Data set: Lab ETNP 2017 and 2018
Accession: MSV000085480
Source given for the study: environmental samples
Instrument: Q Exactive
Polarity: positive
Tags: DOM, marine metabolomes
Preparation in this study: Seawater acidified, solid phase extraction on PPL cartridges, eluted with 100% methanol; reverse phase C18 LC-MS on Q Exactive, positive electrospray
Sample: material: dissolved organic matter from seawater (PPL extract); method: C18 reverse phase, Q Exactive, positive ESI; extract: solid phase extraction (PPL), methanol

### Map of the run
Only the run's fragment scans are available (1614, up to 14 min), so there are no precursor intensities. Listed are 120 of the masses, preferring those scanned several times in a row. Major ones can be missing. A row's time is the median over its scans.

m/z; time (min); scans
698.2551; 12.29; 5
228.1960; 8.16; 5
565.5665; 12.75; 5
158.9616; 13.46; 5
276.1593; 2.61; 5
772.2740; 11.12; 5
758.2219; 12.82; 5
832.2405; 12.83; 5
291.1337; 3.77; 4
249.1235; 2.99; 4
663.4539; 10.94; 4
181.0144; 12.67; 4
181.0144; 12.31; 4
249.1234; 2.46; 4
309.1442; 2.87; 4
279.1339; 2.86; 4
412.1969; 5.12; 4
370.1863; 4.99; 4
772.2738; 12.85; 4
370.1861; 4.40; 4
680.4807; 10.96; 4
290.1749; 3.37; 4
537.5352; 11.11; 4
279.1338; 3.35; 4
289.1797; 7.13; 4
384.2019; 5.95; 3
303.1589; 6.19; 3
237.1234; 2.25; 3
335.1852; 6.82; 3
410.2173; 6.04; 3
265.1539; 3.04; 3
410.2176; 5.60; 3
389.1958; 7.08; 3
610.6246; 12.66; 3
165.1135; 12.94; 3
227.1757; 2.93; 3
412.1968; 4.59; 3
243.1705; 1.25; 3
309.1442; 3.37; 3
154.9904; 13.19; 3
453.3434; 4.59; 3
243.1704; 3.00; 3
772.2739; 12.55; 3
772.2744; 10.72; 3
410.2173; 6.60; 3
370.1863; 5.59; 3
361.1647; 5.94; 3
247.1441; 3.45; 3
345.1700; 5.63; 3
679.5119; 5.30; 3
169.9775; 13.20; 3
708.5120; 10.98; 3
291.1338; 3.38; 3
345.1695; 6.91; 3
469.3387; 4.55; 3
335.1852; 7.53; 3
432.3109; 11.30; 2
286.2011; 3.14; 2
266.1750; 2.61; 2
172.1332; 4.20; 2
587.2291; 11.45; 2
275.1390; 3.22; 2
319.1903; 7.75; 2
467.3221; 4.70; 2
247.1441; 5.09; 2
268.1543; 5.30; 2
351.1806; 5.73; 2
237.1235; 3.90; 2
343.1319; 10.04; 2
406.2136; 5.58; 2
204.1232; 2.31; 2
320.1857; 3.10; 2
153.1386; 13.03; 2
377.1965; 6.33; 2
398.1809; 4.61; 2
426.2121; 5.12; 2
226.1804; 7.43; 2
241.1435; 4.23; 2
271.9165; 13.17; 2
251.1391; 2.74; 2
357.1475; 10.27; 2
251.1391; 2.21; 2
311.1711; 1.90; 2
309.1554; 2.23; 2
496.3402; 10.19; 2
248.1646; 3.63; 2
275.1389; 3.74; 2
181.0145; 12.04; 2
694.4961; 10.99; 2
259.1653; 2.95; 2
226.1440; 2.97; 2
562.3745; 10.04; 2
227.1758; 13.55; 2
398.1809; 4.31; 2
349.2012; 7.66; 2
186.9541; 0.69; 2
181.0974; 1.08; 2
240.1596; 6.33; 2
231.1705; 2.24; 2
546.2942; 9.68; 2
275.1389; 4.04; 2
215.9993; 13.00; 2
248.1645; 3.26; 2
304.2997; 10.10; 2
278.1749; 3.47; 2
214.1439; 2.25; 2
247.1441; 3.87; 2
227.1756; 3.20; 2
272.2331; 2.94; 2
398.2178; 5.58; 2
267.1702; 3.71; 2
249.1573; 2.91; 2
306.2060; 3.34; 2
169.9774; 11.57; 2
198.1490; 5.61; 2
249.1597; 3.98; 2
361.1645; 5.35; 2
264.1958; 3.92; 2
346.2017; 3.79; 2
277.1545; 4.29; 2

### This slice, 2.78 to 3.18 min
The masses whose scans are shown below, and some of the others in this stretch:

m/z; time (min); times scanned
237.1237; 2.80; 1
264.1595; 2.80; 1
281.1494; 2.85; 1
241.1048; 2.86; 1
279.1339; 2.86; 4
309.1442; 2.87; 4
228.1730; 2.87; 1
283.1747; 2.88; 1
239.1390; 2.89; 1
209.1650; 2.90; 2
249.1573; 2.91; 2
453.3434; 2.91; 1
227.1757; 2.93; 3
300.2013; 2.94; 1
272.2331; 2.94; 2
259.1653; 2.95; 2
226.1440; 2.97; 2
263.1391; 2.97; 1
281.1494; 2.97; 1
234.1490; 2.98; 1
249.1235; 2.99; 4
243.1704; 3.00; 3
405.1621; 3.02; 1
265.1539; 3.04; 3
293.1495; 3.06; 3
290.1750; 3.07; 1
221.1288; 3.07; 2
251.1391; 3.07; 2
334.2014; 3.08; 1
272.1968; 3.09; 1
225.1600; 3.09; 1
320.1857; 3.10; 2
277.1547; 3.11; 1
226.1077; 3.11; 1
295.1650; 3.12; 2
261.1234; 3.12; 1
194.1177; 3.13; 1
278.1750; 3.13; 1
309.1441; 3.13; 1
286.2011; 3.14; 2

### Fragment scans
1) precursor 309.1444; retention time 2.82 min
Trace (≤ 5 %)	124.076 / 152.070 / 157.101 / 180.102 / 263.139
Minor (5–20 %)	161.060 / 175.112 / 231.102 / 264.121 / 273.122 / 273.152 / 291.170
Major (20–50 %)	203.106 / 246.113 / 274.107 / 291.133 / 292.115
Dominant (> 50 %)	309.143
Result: Composition C15H21N2O5+; not identified further.
Annotated peaks: 309.143 C15H21N2O5+ (precursor); 291.133 C15H19N2O4+ loss of H2O; 274.107 C15H16NO4+ loss of H2O + NH3; 263.139 C14H19N2O3+ loss of CH2O2; 246.113 C14H16NO3+ loss of CH5NO2; 231.102 C14H15O3+ loss of CH6N2O2; 203.106 C13H15O2+; 180.102 C10H14NO2+; 175.112 C12H15O+; 161.060 C10H9O2+; 157.101 C12H13+; 152.070 C8H10NO2+; 124.076 C7H10NO+

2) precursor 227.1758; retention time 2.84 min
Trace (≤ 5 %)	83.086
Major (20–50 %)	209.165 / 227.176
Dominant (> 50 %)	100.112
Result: Composition C12H23N2O2+; not identified further.
Annotated peaks: 227.176 C12H23N2O2+ (precursor); 209.165 C12H21N2O+ loss of H2O; 100.112 C6H14N+; 83.086 C6H11+

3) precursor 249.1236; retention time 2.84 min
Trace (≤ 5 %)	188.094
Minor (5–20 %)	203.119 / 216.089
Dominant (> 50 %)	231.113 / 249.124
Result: Ion C13H17N2O3+, likely [M+H]+ of C13H16N2O3; structure open.
Annotated peaks: 249.124 C13H17N2O3+ (precursor); 231.113 C13H15N2O2+ loss of H2O; 203.119 C12H15N2O+ loss of CH2O2
Candidates for C13H16N2O3 [M+H]+, with the chance of each: CC1=C(N2CC2)C(=O)C(CCO)=C(N2CC2)C1=O: 0.07; Cc1c(CO)c2c(n1C)C(=O)C=C(N(C)C)C2=O: 0.07; not listed: 0.86

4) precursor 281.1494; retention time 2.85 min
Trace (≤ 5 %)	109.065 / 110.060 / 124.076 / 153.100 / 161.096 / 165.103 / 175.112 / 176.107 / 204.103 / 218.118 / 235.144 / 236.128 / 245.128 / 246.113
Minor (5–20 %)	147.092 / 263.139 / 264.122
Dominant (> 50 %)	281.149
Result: Composition C14H21N2O4+; not identified further.
Annotated peaks: 281.149 C14H21N2O4+ (precursor); 264.122 C14H18NO4+ loss of NH3; 263.139 C14H19N2O3+ loss of H2O; 246.113 C14H16NO3+ loss of H2O + NH3; 245.128 C14H17N2O2+ loss of 2 H2O; 236.128 C13H18NO3+ loss of CH3NO; 235.144 C13H19N2O2+ loss of CH2O2; 218.118 C13H16NO2+ loss of CH5NO2; 204.103 C12H14NO2+ loss of C2H7NO2; 176.107 C11H14NO+; 175.112 C12H15O+; 165.103 C9H13N2O+; 161.096 C11H13O+; 147.092 C9H11N2+; 124.076 C7H10NO+; 110.060 C6H8NO+; 109.065 C7H9O+

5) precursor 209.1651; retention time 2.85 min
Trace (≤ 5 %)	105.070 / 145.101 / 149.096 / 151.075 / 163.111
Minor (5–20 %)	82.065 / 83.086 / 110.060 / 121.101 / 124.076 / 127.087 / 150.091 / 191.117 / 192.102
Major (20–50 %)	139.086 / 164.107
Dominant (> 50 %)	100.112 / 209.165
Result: Composition C12H21N2O+; not identified further.
Annotated peaks: 209.165 C12H21N2O+ (precursor); 164.107 C10H14NO+ loss of C2H7N; 163.111 C11H15O+ loss of CH6N2; 150.091 C9H12NO+ loss of C3H9N; 149.096 C10H13O+ loss of C2H8N2; 145.101 C11H13+; 139.086 C7H11N2O+ loss of C5H10; 127.087 C6H11N2O+ loss of C6H10; 124.076 C7H10NO+ loss of C5H11N; 121.101 C9H13+ loss of C3H8N2O; 110.060 C6H8NO+ loss of C6H13N; 105.070 C8H9+; 100.112 C6H14N+; 83.086 C6H11+; 82.065 C5H8N+

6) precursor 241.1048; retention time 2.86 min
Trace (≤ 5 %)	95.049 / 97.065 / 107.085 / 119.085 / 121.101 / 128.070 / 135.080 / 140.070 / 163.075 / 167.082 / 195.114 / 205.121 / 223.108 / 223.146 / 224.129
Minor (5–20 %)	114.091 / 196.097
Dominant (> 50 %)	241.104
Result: By mass alone: 167.082 C8H11N2O2+, 97.065 C6H9O+. No confident formula. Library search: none.

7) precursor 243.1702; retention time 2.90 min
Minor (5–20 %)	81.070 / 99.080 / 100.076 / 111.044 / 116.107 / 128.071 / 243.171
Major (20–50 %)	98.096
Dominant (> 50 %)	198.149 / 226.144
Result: Composition C12H23N2O3+; not identified further.
Annotated peaks: 243.171 C12H23N2O3+ (precursor); 226.144 C12H20NO3+ loss of NH3; 198.149 C11H20NO2+ loss of CH3NO; 128.071 C6H10NO2+; 116.107 C6H14NO+; 111.044 C6H7O2+; 100.076 C5H10NO+; 99.080 C6H11O+; 98.096 C6H12N+; 81.070 C6H9+
Candidates for C12H22N2O3 [M+H]+, with the chance of each: NC(=O)CCCCC(=O)NCCCCCC=O (in silico): 0.11; not listed: 0.89

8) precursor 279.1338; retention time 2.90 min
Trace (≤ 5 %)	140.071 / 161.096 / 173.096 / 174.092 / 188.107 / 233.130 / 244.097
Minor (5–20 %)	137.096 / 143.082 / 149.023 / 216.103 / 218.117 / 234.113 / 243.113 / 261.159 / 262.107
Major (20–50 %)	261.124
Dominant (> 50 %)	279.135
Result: Ion C14H19N2O4+, likely [M+H]+ of C14H18N2O4; structure open.
Annotated peaks: 279.135 C14H19N2O4+ (precursor); 262.107 C14H16NO4+ loss of NH3; 261.124 C14H17N2O3+ loss of H2O; 244.097 C14H14NO3+ loss of H2O + NH3; 243.113 C14H15N2O2+ loss of 2 H2O; 234.113 C13H16NO3+ loss of CH3NO; 218.117 C13H16NO2+ loss of CH3NO2; 216.103 C13H14NO2+ loss of CH5NO2; 188.107 C12H14NO+ loss of C2H5NO3; 174.092 C11H12NO+; 173.096 C12H13O+; 161.096 C11H13O+; 149.023 C8H5O3+; 143.082 C6H11N2O2+; 140.071 C7H10NO2+; 137.096 C9H13O+

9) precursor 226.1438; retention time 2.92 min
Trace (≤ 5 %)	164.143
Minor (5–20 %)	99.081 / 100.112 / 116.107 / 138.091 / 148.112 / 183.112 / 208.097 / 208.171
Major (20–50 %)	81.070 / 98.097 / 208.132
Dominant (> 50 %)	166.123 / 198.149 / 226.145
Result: Composition C12H20NO3+; not identified further.
Annotated peaks: 226.145 C12H20NO3+ (precursor); 198.149 C11H20NO2+ loss of CO; 166.123 C10H16NO+ loss of C2H4O2; 164.143 C11H18N+ loss of CH2O3; 148.112 C10H14N+ loss of C2H6O3; 138.091 C8H12NO+ loss of C4H8O2; 116.107 C6H14NO+; 100.112 C6H14N+; 99.081 C6H11O+; 98.097 C6H12N+; 81.070 C6H9+

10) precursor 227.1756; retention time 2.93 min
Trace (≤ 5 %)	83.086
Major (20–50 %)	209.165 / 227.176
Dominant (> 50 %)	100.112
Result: Composition C12H23N2O2+; not identified further.
Annotated peaks: 227.176 C12H23N2O2+ (precursor); 209.165 C12H21N2O+ loss of H2O; 100.112 C6H14N+; 83.086 C6H11+

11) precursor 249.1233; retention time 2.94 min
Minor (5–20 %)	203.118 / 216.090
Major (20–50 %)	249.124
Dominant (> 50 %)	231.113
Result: Ion C13H17N2O3+, likely [M+H]+ of C13H16N2O3; structure open.
Annotated peaks: 249.124 C13H17N2O3+ (precursor); 231.113 C13H15N2O2+ loss of H2O; 203.118 C12H15N2O+ loss of CH2O2
Candidates for C13H16N2O3 [M+H]+, with the chance of each: CC1=C(N2CC2)C(=O)C(CCO)=C(N2CC2)C1=O: 0.07; Cc1c(CO)c2c(n1C)C(=O)C=C(N(C)C)C2=O: 0.07; not listed: 0.86

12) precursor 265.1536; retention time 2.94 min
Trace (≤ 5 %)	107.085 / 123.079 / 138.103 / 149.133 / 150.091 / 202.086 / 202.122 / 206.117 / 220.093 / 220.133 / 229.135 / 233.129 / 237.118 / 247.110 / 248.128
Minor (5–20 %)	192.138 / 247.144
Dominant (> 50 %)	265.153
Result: Neutral losses: NH3 to 248.128. By mass alone: 149.133 C11H17+, 107.085 C8H11+. No confident formula. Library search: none.

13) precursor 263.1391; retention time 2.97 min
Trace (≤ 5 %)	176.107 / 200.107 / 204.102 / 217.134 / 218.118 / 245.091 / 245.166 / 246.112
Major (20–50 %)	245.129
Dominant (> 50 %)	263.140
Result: Composition C14H19N2O3+; not identified further.
Annotated peaks: 263.140 C14H19N2O3+ (precursor); 246.112 C14H16NO3+ loss of NH3; 245.129 C14H17N2O2+ loss of H2O; 218.118 C13H16NO2+ loss of CH3NO; 217.134 C13H17N2O+ loss of CH2O2; 204.102 C12H14NO2+ loss of C2H5NO; 200.107 C13H14NO+ loss of CH5NO2; 176.107 C11H14NO+ loss of C3H5NO2

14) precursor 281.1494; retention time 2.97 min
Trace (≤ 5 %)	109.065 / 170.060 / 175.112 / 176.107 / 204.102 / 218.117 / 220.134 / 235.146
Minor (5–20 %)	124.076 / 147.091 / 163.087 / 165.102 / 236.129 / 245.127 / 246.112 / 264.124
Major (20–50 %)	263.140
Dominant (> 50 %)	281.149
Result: Ion formula probably C14H21N2O4+.
Annotated peaks: 281.149 C14H21N2O4+ (precursor); 263.140 C14H19N2O3+ loss of H2O; 246.112 C14H16NO3+ loss of H2O + NH3; 236.129 C13H18NO3+ loss of CH3NO; 220.134 C13H18NO2+ loss of CH3NO2; 218.117 C13H16NO2+ loss of CH5NO2; 204.102 C12H14NO2+ loss of C2H7NO2; 176.107 C11H14NO+; 175.112 C12H15O+; 170.060 C11H8NO+; 165.102 C9H13N2O+; 163.087 C9H11N2O+; 147.091 C9H11N2+; 124.076 C7H10NO+; 109.065 C7H9O+

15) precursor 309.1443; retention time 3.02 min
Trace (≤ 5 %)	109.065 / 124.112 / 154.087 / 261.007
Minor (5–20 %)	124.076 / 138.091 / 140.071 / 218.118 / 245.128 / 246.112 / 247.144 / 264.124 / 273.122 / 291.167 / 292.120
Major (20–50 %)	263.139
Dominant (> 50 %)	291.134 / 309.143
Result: Composition C15H21N2O5+; not identified further.
Annotated peaks: 309.143 C15H21N2O5+ (precursor); 291.134 C15H19N2O4+ loss of H2O; 273.122 C15H17N2O3+ loss of 2 H2O; 264.124 C14H18NO4+ loss of CH3NO; 263.139 C14H19N2O3+ loss of CH2O2; 247.144 C14H19N2O2+ loss of CH2O3; 246.112 C14H16NO3+ loss of CH5NO2; 245.128 C14H17N2O2+ loss of CH2O2 + H2O; 218.118 C13H16NO2+ loss of C2H5NO3; 154.087 C8H12NO2+; 140.071 C7H10NO2+; 138.091 C8H12NO+; 124.112 C8H14N+; 124.076 C7H10NO+; 109.065 C7H9O+

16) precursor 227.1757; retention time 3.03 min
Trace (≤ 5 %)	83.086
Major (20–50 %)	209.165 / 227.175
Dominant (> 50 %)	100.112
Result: Composition C12H23N2O2+; not identified further.
Annotated peaks: 227.175 C12H23N2O2+ (precursor); 209.165 C12H21N2O+ loss of H2O; 100.112 C6H14N+; 83.086 C6H11+

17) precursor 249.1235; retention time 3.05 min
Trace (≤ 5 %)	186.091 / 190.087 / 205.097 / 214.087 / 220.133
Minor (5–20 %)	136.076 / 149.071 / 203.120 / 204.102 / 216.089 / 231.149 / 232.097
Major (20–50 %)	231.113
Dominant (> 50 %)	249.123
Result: Composition C13H17N2O3+; not identified further.
Annotated peaks: 249.123 C13H17N2O3+ (precursor); 232.097 C13H14NO3+ loss of NH3; 231.113 C13H15N2O2+ loss of H2O; 216.089 C12H12N2O2+•; 214.087 C13H12NO2+ loss of H2O + NH3; 205.097 C11H13N2O2+ loss of C2H4O; 204.102 C12H14NO2+ loss of CH3NO; 190.087 C11H12NO2+ loss of C2H5NO; 186.091 C12H12NO+ loss of CH5NO2; 149.071 C8H9N2O+; 136.076 C8H10NO+

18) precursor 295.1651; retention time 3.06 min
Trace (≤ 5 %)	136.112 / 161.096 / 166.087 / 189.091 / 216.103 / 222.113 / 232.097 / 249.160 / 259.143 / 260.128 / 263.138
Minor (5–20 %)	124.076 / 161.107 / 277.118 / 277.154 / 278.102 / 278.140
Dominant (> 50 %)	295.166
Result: Composition C15H23N2O4+; not identified further.
Annotated peaks: 295.166 C15H23N2O4+ (precursor); 278.140 C15H20NO4+ loss of NH3; 277.154 C15H21N2O3+ loss of H2O; 263.138 C14H19N2O3+ loss of CH4O; 260.128 C15H18NO3+ loss of H2O + NH3; 249.160 C14H21N2O2+ loss of CH2O2; 232.097 C13H14NO3+; 222.113 C12H16NO3+ loss of C3H7NO; 216.103 C13H14NO2+; 189.091 C12H13O2+; 166.087 C9H12NO2+; 161.107 C10H13N2+; 161.096 C11H13O+; 136.112 C9H14N+; 124.076 C7H10NO+

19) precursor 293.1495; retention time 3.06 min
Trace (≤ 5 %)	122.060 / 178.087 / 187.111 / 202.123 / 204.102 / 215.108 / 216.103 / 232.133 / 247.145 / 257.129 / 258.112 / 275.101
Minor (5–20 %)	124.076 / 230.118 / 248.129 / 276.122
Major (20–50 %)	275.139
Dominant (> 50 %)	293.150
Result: Composition C15H21N2O4+; not identified further.
Annotated peaks: 293.150 C15H21N2O4+ (precursor); 276.122 C15H18NO4+ loss of NH3; 275.139 C15H19N2O3+ loss of H2O; 258.112 C15H16NO3+ loss of H2O + NH3; 257.129 C15H17N2O2+ loss of 2 H2O; 248.129 C14H18NO3+ loss of CH3NO; 247.145 C14H19N2O2+ loss of CH2O2; 232.133 C14H18NO2+ loss of CH3NO2; 230.118 C14H16NO2+ loss of CH5NO2; 216.103 C13H14NO2+ loss of C2H7NO2; 215.108 C14H15O2+ loss of CH6N2O2; 204.102 C12H14NO2+ loss of C3H7NO2; 202.123 C13H16NO+ loss of C2H5NO3; 187.111 C13H15O+; 178.087 C10H12NO2+; 124.076 C7H10NO+; 122.060 C7H8NO+
Candidates for C15H20N2O4 [M+H]+, with the chance of each: Bripiodionen, CC(C)C1OC(=C2C(=O)C(CC(N)=O)N=C2O)C=CC1C: 0.08; Epiderstatin, CC1CC(C)C(O)=NC1=CC(=O)CC1CC(=O)N=C(O)C1: 0.04; not listed: 0.88

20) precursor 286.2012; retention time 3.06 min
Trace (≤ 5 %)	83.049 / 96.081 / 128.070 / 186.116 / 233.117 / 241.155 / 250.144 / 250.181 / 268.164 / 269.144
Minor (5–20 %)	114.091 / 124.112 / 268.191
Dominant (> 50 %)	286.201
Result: Composition C15H28NO4+; not identified further.
Annotated peaks: 286.201 C15H28NO4+ (precursor); 268.191 C15H26NO3+ loss of H2O; 250.181 C15H24NO2+ loss of 2 H2O; 128.070 C6H10NO2+; 124.112 C8H14N+; 114.091 C6H12NO+; 96.081 C6H10N+; 83.049 C5H7O+

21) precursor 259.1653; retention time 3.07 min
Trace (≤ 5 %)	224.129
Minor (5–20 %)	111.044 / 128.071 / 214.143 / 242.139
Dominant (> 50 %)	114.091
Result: Ion C12H23N2O4+, likely [M+H]+ of C12H22N2O4; structure open. Likely class: Fatty Acyls.
Annotated peaks: 242.139 C12H20NO4+ loss of NH3; 224.129 C12H18NO3+ loss of H2O + NH3; 128.071 C6H10NO2+; 114.091 C6H12NO+; 111.044 C6H7O2+
Candidates for C12H22N2O4 [M+H]+, with the chance of each: NC(=O)CCCCC(=O)NCCCCCC(=O)O (in silico): 0.11; not listed: 0.89

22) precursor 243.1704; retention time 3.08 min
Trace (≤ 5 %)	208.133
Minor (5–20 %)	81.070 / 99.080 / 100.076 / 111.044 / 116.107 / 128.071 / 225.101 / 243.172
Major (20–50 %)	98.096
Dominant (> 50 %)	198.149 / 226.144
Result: Composition C12H23N2O3+; not identified further.
Annotated peaks: 243.172 C12H23N2O3+ (precursor); 226.144 C12H20NO3+ loss of NH3; 208.133 C12H18NO2+ loss of H2O + NH3; 198.149 C11H20NO2+ loss of CH3NO; 128.071 C6H10NO2+; 116.107 C6H14NO+; 111.044 C6H7O2+; 100.076 C5H10NO+; 99.080 C6H11O+; 98.096 C6H12N+; 81.070 C6H9+
Candidates for C12H22N2O3 [M+H]+, with the chance of each: NC(=O)CCCCC(=O)NCCCCCC=O (in silico): 0.11; not listed: 0.89

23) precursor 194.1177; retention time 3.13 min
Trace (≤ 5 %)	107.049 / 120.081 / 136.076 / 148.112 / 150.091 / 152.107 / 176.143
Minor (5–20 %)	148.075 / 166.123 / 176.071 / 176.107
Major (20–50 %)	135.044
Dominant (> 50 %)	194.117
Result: Ion C11H16NO2+, likely [M+H]+ of C11H15NO2; structure open.
Annotated peaks: 194.117 C11H16NO2+ (precursor); 176.107 C11H14NO+ loss of H2O; 166.123 C10H16NO+ loss of CO; 152.107 C9H14NO+ loss of C2H2O; 150.091 C9H12NO+ loss of C2H4O; 148.112 C10H14N+ loss of CH2O2; 148.075 C9H10NO+ loss of C2H6O; 136.076 C8H10NO+ loss of C3H6O; 135.044 C8H7O2+ loss of C3H9N; 120.081 C8H10N+ loss of C3H6O2; 107.049 C7H7O+ loss of C4H9NO
Candidates for C11H15NO2 [M+H]+, with the chance of each: 2-phenyl-2-(propylamino)acetic acid, CCCNC(C(=O)O)c1ccccc1: 0.07; 2-phenyl-2-(trimethylazaniumyl)acetate, C[N+](C)(C)C(C(=O)[O-])c1ccccc1: 0.07; not listed: 0.86

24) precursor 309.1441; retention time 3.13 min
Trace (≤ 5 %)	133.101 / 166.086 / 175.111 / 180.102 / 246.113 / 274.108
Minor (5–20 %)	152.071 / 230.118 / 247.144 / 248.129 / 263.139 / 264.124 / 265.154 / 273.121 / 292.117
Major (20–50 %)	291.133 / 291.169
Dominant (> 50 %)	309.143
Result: Composition C15H21N2O5+; not identified further.
Annotated peaks: 309.143 C15H21N2O5+ (precursor); 291.133 C15H19N2O4+ loss of H2O; 274.108 C15H16NO4+ loss of H2O + NH3; 265.154 C14H21N2O3+ loss of CO2; 264.124 C14H18NO4+ loss of CH3NO; 263.139 C14H19N2O3+ loss of CH2O2; 248.129 C14H18NO3+ loss of CH3NO2; 247.144 C14H19N2O2+ loss of CH2O3; 246.113 C14H16NO3+ loss of CH5NO2; 230.118 C14H16NO2+ loss of CH5NO3; 180.102 C10H14NO2+; 175.111 C12H15O+; 166.086 C9H12NO2+; 152.071 C8H10NO2+; 133.101 C10H13+

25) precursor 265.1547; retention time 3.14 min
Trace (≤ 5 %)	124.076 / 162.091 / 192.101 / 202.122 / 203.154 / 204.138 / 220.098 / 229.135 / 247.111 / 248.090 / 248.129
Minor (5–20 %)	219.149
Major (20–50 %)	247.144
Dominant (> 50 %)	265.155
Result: Composition C14H21N2O3+; not identified further.
Annotated peaks: 265.155 C14H21N2O3+ (precursor); 248.129 C14H18NO3+ loss of NH3; 247.144 C14H19N2O2+ loss of H2O; 220.098 C12H14NO3+ loss of C2H7N; 219.149 C13H19N2O+ loss of CH2O2; 204.138 C13H18NO+ loss of CH3NO2; 203.154 C13H19N2+ loss of CH2O3; 202.122 C13H16NO+ loss of CH5NO2; 192.101 C11H14NO2+ loss of C3H7NO; 162.091 C10H12NO+; 124.076 C7H10NO+

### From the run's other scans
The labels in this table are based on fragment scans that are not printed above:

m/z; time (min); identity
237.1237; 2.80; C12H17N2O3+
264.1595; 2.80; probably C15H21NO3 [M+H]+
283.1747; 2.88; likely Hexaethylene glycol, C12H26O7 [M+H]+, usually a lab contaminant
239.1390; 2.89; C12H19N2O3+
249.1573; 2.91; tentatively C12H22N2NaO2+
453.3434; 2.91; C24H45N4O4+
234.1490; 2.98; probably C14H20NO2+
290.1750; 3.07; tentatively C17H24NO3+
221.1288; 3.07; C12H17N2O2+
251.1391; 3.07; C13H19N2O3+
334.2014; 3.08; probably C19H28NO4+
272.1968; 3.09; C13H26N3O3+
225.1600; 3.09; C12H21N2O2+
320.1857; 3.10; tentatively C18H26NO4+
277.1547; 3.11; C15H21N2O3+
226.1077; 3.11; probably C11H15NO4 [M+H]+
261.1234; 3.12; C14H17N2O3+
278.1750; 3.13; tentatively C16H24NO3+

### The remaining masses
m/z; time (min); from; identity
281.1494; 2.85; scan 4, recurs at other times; C14H21N2O4+ (perhaps background, or a peak's tail)
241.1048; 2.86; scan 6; not assigned
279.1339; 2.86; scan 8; probably C14H18N2O4 [M+H]+
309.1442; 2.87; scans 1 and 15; C15H21N2O5+
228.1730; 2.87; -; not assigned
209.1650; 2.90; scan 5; C12H21N2O+
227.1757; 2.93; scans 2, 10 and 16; C12H23N2O2+
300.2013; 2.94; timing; probably [M+NH4]+ of the molecule that gives 283.1747 (likely Hexaethylene glycol), usually a lab contaminant
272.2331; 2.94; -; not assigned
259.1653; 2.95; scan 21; probably C12H22N2O4 [M+H]+
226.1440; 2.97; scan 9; C12H20NO3+
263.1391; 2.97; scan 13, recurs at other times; C14H19N2O3+ (perhaps background, or a peak's tail)
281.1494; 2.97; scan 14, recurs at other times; tentatively C14H21N2O4+ (perhaps background, or a peak's tail)
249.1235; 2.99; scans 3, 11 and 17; probably C13H16N2O3 [M+H]+
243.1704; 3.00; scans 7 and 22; C12H23N2O3+
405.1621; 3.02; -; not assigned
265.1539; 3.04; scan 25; C14H21N2O3+
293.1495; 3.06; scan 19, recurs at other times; C15H21N2O4+ (perhaps background, or a peak's tail)
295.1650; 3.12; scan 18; C15H23N2O4+
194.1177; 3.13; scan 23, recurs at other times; probably C11H15NO2 [M+H]+ (perhaps background, or a peak's tail)
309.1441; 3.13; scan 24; C15H21N2O5+
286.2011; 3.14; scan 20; C15H28NO4+

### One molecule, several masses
- At 2.88 min, 2 masses probably come from one molecule, likely Hexaethylene glycol (C12H26O7), usually a lab contaminant: 283.1747 [M+H]+ and 300.2013 [M+NH4]+.